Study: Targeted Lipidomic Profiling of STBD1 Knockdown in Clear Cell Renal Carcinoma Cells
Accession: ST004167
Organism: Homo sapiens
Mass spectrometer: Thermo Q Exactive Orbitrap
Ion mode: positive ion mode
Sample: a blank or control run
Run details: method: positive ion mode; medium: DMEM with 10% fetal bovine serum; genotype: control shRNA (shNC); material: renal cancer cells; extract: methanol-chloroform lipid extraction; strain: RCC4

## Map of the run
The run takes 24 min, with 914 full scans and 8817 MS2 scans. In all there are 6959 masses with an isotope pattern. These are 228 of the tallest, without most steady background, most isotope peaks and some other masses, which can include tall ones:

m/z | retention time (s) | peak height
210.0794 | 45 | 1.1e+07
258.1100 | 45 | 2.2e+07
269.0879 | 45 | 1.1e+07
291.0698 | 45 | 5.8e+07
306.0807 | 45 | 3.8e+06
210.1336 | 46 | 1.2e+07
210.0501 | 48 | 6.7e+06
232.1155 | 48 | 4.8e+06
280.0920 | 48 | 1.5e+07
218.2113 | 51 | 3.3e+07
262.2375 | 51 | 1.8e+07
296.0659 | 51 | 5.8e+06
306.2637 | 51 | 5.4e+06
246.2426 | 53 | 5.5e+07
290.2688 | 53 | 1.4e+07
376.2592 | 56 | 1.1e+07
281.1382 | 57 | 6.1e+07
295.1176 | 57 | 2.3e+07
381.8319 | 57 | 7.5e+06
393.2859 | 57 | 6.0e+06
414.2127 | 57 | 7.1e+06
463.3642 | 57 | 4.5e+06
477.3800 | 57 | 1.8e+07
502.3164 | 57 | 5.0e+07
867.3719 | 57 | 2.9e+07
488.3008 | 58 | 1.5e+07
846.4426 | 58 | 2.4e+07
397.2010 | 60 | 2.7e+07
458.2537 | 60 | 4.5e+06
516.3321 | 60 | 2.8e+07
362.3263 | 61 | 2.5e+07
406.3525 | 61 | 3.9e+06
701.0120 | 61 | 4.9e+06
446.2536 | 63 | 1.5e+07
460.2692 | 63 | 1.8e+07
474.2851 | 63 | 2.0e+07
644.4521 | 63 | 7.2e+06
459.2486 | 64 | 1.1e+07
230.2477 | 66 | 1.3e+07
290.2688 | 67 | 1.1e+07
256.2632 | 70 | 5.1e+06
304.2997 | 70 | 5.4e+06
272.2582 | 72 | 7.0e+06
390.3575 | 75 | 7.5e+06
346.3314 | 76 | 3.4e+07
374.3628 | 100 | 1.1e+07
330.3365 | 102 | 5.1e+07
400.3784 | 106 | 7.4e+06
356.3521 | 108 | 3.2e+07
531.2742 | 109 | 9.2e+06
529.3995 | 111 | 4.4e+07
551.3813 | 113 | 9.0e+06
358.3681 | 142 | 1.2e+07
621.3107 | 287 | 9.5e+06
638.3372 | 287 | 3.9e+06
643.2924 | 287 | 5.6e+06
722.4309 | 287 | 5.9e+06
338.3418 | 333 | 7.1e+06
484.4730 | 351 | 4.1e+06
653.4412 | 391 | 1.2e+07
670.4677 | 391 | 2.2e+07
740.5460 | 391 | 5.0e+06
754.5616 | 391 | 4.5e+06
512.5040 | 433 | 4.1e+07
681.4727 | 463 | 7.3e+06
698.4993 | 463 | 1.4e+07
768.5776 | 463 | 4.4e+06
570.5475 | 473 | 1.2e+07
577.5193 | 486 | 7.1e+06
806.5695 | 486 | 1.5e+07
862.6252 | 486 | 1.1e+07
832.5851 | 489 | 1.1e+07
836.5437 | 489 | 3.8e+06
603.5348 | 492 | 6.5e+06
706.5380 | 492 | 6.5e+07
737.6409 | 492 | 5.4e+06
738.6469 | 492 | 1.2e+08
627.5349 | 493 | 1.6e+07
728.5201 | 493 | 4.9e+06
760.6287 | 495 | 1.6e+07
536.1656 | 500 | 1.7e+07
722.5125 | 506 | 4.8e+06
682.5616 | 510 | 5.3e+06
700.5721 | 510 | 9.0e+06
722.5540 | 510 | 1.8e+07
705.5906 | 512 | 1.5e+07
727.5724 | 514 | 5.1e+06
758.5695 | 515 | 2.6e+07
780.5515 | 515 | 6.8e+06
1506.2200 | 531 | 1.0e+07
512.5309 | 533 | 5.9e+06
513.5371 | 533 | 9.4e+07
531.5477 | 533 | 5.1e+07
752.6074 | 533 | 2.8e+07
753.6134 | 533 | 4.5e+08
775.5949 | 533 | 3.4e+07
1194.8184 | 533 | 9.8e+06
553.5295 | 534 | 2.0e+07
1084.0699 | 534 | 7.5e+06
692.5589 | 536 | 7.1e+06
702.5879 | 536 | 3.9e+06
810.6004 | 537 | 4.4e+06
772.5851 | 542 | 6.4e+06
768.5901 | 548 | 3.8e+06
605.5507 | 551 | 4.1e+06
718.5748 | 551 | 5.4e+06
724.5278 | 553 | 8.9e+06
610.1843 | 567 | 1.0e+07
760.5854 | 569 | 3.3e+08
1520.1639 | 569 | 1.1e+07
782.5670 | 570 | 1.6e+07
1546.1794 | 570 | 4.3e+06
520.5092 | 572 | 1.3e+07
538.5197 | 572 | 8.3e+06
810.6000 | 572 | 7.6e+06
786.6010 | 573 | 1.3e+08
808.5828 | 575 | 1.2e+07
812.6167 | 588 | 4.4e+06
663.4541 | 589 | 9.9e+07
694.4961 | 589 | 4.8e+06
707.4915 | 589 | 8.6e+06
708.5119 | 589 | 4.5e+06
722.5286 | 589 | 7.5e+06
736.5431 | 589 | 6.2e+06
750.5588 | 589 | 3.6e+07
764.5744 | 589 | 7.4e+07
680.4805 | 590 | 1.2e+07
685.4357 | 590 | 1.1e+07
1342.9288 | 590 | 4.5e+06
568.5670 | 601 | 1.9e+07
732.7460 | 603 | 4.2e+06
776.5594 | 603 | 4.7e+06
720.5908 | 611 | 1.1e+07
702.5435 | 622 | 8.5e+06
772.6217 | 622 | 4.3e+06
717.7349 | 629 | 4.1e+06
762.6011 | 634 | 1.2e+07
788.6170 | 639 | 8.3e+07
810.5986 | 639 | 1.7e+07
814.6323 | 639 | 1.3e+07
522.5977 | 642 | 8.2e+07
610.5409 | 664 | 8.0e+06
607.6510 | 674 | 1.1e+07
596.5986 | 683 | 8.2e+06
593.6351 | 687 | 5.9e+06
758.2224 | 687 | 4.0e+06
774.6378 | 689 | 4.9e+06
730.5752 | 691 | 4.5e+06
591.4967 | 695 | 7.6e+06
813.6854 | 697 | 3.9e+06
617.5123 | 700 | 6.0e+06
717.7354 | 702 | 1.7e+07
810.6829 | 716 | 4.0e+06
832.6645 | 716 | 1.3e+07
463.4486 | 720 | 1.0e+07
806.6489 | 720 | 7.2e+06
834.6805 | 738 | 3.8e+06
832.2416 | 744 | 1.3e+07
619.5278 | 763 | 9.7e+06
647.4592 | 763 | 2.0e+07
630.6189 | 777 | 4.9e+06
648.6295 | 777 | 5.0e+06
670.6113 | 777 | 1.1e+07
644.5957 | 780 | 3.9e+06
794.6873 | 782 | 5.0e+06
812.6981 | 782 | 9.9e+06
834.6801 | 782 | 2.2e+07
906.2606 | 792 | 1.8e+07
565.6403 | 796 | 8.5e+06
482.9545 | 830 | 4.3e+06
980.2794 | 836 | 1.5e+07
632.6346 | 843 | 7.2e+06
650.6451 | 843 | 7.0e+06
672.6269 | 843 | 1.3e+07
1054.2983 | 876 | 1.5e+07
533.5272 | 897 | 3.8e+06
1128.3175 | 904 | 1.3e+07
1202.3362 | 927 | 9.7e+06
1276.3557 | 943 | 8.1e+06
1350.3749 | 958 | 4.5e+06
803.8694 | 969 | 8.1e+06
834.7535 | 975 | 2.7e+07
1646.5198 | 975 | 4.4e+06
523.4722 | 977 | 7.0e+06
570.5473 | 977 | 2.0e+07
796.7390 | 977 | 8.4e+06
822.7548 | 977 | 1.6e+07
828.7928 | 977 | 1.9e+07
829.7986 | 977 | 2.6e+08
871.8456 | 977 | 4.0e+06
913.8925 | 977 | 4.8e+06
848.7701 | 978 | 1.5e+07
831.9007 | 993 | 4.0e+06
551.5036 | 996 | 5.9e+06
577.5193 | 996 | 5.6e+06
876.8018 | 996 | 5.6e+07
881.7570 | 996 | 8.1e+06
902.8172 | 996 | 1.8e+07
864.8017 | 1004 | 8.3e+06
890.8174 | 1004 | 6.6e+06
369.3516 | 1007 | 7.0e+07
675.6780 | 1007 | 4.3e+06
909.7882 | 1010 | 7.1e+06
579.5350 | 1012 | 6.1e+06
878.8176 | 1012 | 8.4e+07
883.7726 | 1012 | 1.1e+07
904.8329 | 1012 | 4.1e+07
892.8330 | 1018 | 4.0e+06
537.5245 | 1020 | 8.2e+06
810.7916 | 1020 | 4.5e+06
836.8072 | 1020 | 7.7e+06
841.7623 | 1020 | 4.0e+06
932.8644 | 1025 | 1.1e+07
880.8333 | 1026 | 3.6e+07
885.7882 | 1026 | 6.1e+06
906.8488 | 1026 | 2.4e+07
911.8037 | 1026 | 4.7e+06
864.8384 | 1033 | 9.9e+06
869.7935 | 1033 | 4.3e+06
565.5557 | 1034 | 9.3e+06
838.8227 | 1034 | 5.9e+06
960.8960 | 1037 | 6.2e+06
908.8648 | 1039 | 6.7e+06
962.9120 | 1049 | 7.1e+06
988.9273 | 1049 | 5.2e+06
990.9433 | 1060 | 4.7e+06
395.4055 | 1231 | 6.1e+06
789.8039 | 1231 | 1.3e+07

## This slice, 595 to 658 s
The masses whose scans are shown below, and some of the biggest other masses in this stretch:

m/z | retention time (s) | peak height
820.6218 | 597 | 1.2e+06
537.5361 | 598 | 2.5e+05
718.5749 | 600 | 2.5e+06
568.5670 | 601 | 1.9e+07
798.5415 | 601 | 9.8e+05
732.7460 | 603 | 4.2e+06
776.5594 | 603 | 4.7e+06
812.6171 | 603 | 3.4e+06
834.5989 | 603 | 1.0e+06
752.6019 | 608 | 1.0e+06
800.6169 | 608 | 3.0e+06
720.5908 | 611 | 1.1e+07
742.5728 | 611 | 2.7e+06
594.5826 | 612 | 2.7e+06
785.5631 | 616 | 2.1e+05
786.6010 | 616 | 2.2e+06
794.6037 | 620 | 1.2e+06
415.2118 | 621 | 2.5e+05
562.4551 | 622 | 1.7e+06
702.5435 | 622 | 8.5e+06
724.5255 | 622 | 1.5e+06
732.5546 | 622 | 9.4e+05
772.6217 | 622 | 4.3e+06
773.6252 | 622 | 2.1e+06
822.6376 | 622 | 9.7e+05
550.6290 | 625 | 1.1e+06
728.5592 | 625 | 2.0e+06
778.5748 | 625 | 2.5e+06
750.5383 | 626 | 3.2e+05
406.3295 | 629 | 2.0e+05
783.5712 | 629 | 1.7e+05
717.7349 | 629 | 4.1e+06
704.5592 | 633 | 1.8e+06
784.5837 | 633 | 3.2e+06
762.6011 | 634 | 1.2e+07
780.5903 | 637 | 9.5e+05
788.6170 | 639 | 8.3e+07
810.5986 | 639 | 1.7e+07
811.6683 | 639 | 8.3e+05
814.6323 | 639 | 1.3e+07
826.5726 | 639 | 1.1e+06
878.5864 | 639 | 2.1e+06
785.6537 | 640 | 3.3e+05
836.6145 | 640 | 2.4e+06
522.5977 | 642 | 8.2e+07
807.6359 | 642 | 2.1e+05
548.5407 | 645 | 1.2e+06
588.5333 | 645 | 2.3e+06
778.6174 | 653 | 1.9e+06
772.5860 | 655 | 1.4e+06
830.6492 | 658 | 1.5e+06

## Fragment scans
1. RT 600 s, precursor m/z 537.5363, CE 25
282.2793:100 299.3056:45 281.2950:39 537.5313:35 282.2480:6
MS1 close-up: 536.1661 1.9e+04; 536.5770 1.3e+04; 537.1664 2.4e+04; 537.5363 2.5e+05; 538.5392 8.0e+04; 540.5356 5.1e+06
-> Ion formula probably C34H69N2O2+. This spectrum alone may not be enough to confirm it.

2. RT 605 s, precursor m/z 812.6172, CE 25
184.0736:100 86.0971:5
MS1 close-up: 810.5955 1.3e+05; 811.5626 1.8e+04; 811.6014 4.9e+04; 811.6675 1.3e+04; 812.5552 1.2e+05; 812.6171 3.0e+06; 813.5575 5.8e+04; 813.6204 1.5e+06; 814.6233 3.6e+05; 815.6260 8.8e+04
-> [M+H]+ of PC 38:3, C46H86NO8P.
Peak assignments: 86.0971 C5H12N+ | 184.0736 C5H15NO4P+

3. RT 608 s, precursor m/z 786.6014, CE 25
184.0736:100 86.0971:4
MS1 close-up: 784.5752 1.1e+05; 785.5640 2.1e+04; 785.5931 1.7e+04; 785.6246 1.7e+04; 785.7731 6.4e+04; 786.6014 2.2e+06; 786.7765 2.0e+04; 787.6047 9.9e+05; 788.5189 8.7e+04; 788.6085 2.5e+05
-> Ion formula C44H85NO8P+; adduct and structure open.
Peak assignments: 86.0971 C5H12N+ | 184.0736 C5H15NO4P+

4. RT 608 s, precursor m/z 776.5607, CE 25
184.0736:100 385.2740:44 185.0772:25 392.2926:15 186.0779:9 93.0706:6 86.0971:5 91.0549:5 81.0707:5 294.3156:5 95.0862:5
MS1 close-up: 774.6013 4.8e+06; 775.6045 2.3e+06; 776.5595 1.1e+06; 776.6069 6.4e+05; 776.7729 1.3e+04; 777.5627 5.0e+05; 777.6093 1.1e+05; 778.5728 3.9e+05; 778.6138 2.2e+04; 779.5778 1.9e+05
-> Ion formula C45H79NO7P+; adduct and structure open. Class: Glycerophospholipids.
Peak assignments: 81.0707 C6H9+ | 86.0971 C5H12N+ | 91.0549 C7H7+ | 93.0706 C7H9+ | 95.0862 C7H11+ | 184.0736 C5H15NO4P+ | 385.2740 C18H42O6P+

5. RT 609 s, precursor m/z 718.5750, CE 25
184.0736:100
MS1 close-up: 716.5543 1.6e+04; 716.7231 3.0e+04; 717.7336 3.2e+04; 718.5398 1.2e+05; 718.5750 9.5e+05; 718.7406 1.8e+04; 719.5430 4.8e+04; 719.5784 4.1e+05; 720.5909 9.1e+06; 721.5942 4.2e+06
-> Likely formula C40H80NO7P ([M+H]+, ion C40H81NO7P+).
Peak assignments: 184.0736 C5H15NO4P+

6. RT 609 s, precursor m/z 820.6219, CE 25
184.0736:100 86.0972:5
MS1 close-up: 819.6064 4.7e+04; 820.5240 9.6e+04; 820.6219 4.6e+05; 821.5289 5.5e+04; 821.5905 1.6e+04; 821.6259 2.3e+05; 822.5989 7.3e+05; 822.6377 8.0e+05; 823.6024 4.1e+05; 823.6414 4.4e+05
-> ether phosphatidylcholine; PC O-40:6; C48H86NO7P; [M+H]+.
Peak assignments: 86.0972 C5H12N+ | 184.0736 C5H15NO4P+

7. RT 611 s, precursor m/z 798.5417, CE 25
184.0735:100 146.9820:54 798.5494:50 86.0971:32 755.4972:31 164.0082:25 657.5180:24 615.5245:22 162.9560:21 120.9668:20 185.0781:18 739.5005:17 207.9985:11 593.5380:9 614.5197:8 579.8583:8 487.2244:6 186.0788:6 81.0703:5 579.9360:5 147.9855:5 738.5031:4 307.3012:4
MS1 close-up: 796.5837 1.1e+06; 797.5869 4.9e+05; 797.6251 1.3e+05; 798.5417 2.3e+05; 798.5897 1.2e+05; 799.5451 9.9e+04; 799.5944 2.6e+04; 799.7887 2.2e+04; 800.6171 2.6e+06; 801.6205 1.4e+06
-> Ion formula C42H82KNO8P+; adduct and structure open. Another ion of the same compound would help confirm this.
Peak assignments: 81.0703 C6H9+ | 86.0971 C5H12N+ | 162.9560 C2H5KO4P+ | 307.3012 C21H39O+ | 487.2244 C22H41KO7P+ | 798.5494 C42H82KNO8P+ precursor

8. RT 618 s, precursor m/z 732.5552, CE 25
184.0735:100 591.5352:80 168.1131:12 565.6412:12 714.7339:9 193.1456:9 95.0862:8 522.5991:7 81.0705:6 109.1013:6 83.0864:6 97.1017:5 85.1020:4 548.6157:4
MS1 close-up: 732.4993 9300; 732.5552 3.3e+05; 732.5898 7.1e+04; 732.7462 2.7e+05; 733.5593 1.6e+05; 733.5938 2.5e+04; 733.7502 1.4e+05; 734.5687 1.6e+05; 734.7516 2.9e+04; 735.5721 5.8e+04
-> Ion formula C40H79NO8P+; adduct and structure open. The spectrum may be mixed.

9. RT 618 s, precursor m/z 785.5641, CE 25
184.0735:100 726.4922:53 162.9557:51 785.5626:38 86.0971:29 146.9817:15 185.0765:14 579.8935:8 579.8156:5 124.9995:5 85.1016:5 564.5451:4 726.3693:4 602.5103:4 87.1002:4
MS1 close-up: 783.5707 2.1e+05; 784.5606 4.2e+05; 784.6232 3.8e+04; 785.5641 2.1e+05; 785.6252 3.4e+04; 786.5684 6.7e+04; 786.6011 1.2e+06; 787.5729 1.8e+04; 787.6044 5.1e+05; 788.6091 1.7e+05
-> Losses from the precursor: C3H9N to 726.4922. Small ions: 86.0971 C5H12N+. Formula: undetermined. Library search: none.

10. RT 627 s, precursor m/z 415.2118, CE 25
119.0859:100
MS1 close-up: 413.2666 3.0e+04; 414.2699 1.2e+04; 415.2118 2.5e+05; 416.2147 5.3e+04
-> Ion formula probably C24H31O6+.
Peak assignments: 119.0859 C9H11+
Ranked candidates for C24H30O6 [M+H]+: Dimethyldibenzylidene sorbitol, Cc1ccc(C2OC3COC(c4ccc(C)c(C)c4)OC3C(C(O)CO)O2)cc1C 28% | CCc1ccc(C2OC3COC(c4ccc(CC)cc4)OC3C(C(O)CO)O2)cc1 7% | other 65%

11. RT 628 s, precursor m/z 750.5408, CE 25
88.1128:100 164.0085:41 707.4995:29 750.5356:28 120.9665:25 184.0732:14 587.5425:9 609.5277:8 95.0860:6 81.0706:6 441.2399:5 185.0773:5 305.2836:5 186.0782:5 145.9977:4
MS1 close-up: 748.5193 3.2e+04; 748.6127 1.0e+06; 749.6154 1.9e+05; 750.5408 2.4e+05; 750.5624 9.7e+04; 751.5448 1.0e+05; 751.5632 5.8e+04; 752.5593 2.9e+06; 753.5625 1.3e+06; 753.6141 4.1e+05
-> Ion formula probably C41H78NNaO7P+. Class: Glycerophospholipids.
Peak assignments: 81.0706 C6H9+ | 88.1128 C5H14N+ | 95.0860 C7H11+ | 145.9977 C2H6NNaO3P+ | 164.0085 C2H8NNaO4P+ | 305.2836 C19H38NaO+ | 441.2399 C21H39NaO6P+

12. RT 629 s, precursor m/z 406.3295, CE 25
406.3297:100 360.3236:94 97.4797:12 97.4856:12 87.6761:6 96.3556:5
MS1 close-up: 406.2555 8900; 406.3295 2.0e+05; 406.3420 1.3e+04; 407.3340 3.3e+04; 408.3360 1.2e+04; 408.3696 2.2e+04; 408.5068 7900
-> Ion formula probably C23H45NNaO3+. This scan alone may not settle the call.

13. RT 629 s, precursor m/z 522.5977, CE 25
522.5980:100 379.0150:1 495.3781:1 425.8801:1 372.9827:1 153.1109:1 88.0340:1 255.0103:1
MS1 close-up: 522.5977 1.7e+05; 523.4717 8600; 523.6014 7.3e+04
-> Ion formula probably C36H76N+.

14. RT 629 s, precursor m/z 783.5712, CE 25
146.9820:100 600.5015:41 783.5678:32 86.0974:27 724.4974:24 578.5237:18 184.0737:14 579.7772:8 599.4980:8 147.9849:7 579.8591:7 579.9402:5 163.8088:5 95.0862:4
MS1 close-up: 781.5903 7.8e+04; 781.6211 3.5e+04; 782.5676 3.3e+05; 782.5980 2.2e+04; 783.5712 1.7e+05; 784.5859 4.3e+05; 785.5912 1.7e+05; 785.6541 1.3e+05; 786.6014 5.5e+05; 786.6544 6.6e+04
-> Probably PC 34:1, C42H82NO8P, as [M+Na]+. The selected precursor is its M+1 isotope peak.

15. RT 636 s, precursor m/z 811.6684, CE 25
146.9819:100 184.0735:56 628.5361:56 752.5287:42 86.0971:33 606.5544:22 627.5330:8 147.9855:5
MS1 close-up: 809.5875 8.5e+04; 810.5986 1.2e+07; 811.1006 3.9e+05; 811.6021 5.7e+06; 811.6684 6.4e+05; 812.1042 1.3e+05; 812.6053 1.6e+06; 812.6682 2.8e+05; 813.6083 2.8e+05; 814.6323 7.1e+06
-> Ion formula C47H92N2O6P+; adduct and structure open. The spectrum may be mixed.

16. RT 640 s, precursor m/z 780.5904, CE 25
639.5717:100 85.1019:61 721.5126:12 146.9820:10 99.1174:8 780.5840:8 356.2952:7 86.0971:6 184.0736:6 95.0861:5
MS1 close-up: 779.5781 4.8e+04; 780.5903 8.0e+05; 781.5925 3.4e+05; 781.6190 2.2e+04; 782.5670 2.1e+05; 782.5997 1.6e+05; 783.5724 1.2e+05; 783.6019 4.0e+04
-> Ion formula C45H83NO7P+; adduct and structure open.

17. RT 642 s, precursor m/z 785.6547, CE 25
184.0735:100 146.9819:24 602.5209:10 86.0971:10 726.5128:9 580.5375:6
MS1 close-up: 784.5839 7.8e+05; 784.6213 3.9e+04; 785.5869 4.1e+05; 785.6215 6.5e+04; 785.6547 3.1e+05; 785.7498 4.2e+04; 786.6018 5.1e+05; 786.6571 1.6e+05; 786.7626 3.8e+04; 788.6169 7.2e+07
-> [M+H]+ of SM 40:2;O2, C45H89N2O6P.
Peak assignments: 86.0971 C5H12N+ | 184.0735 C5H15NO4P+

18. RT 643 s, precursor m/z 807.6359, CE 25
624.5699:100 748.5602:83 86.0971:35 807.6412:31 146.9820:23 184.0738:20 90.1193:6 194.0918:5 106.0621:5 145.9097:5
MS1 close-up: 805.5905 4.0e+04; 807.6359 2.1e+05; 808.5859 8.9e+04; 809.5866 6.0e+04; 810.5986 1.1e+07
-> Comes out with scan 17, and the two masses fit one molecule, C45H89N2O6P, as [M+H]+ there and [M+Na]+ here. So this ion is probably C45H89N2NaO6P+.

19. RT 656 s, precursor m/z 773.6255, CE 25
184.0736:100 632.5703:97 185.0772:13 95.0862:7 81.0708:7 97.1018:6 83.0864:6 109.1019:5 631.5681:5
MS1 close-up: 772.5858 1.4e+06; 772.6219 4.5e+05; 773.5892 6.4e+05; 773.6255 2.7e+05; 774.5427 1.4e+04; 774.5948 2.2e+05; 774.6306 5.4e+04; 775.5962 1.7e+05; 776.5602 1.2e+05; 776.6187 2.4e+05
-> [M+H]+ of PC O-36:2, C44H86NO7P. The selected precursor is its M+1 isotope peak. The spectrum may be mixed.

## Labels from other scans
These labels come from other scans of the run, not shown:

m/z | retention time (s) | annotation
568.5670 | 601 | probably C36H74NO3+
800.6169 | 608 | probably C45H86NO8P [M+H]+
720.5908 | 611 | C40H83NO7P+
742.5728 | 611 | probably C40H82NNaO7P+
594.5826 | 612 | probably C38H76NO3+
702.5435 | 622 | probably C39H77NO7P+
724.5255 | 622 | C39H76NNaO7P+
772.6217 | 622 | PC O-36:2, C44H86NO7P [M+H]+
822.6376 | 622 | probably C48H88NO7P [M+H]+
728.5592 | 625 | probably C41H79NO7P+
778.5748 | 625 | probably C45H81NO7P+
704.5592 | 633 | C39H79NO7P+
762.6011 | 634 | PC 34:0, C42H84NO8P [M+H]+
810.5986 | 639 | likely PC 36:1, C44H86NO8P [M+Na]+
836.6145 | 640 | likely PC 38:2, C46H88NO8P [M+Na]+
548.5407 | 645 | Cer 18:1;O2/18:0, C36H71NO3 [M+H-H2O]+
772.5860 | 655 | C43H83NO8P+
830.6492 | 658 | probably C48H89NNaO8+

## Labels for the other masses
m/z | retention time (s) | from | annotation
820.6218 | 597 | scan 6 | PC O-40:6, C48H86NO7P [M+H]+
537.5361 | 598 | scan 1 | tentatively C34H69N2O2+
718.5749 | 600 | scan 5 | probably C40H80NO7P [M+H]+
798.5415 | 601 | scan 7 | probably C42H82KNO8P+
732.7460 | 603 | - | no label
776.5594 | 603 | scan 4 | C45H79NO7P+
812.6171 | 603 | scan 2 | PC 38:3, C46H86NO8P [M+H]+
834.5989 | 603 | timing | probably [M+Na]+ of the molecule that gives 812.6171 (PC 38:3)
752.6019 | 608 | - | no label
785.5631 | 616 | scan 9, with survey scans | probably an isotope peak of 784.5601
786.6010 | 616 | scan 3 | C44H85NO8P+
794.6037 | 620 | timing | probably [M+Na]+ of the molecule that gives 772.6217 (PC O-36:2)
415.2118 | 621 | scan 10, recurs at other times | tentatively C24H31O6+ (perhaps background, or a peak's tail)
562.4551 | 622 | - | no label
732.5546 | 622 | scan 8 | probably C40H79NO8P+ (the spectrum may be mixed)
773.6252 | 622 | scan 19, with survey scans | probably an isotope peak of 772.6217
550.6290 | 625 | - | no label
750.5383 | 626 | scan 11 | tentatively C41H78NNaO7P+
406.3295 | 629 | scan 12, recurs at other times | tentatively C23H45NNaO3+ (perhaps background, or a peak's tail)
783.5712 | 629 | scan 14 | perhaps an isotope peak of C42H82NNaO8P+
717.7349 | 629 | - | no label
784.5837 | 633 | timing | probably [M+Na]+ of the molecule that gives 762.6011 (PC 34:0)
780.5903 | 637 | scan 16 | probably C45H83NO7P+
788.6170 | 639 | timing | probably [M+H]+ of the molecule that gives 810.5986 (likely PC 36:1)
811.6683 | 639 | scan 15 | probably C47H92N2O6P+ (the spectrum may be mixed)
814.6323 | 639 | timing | probably [M+H]+ of the molecule that gives 836.6145 (likely PC 38:2)
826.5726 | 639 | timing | probably [M+K]+ of the molecule that gives 810.5986 (likely PC 36:1)
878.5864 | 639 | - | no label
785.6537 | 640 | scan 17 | SM 40:2;O2, C45H89N2O6P [M+H]+
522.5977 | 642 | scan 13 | tentatively C36H76N+
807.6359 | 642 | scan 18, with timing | probably [M+Na]+ of the molecule that gives 785.6537 (SM 40:2;O2)
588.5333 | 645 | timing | probably [M+Na]+ of the molecule that gives 548.5407 (Cer 18:1;O2/18:0)
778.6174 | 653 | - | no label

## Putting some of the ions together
- At 603 s, 2 masses probably come from one molecule, PC 38:3 (C46H86NO8P): 812.6171 [M+H]+ and 834.5989 [M+Na]+.
- At 622 s, 2 masses probably come from one molecule, PC O-36:2 (C44H86NO7P): 772.6217 [M+H]+ and 794.6037 [M+Na]+.
- At 634 s, 2 masses probably come from one molecule, PC 34:0 (C42H84NO8P): 762.6011 [M+H]+ and 784.5837 [M+Na]+.
- At 639 s, 3 masses probably come from one molecule, likely PC 36:1 (C44H86NO8P): 810.5986 [M+Na]+, 788.6170 [M+H]+ and 826.5726 [M+K]+.
- At 640 s, 2 masses probably come from one molecule, SM 40:2;O2 (C45H89N2O6P): 785.6537 [M+H]+ and 807.6359 [M+Na]+.
- At 640 s, 2 masses probably come from one molecule, likely PC 38:2 (C46H88NO8P): 836.6145 [M+Na]+ and 814.6323 [M+H]+.
- At 645 s, 2 masses probably come from one molecule, Cer 18:1;O2/18:0 (C36H71NO3): 548.5407 [M+H-H2O]+ and 588.5333 [M+Na]+.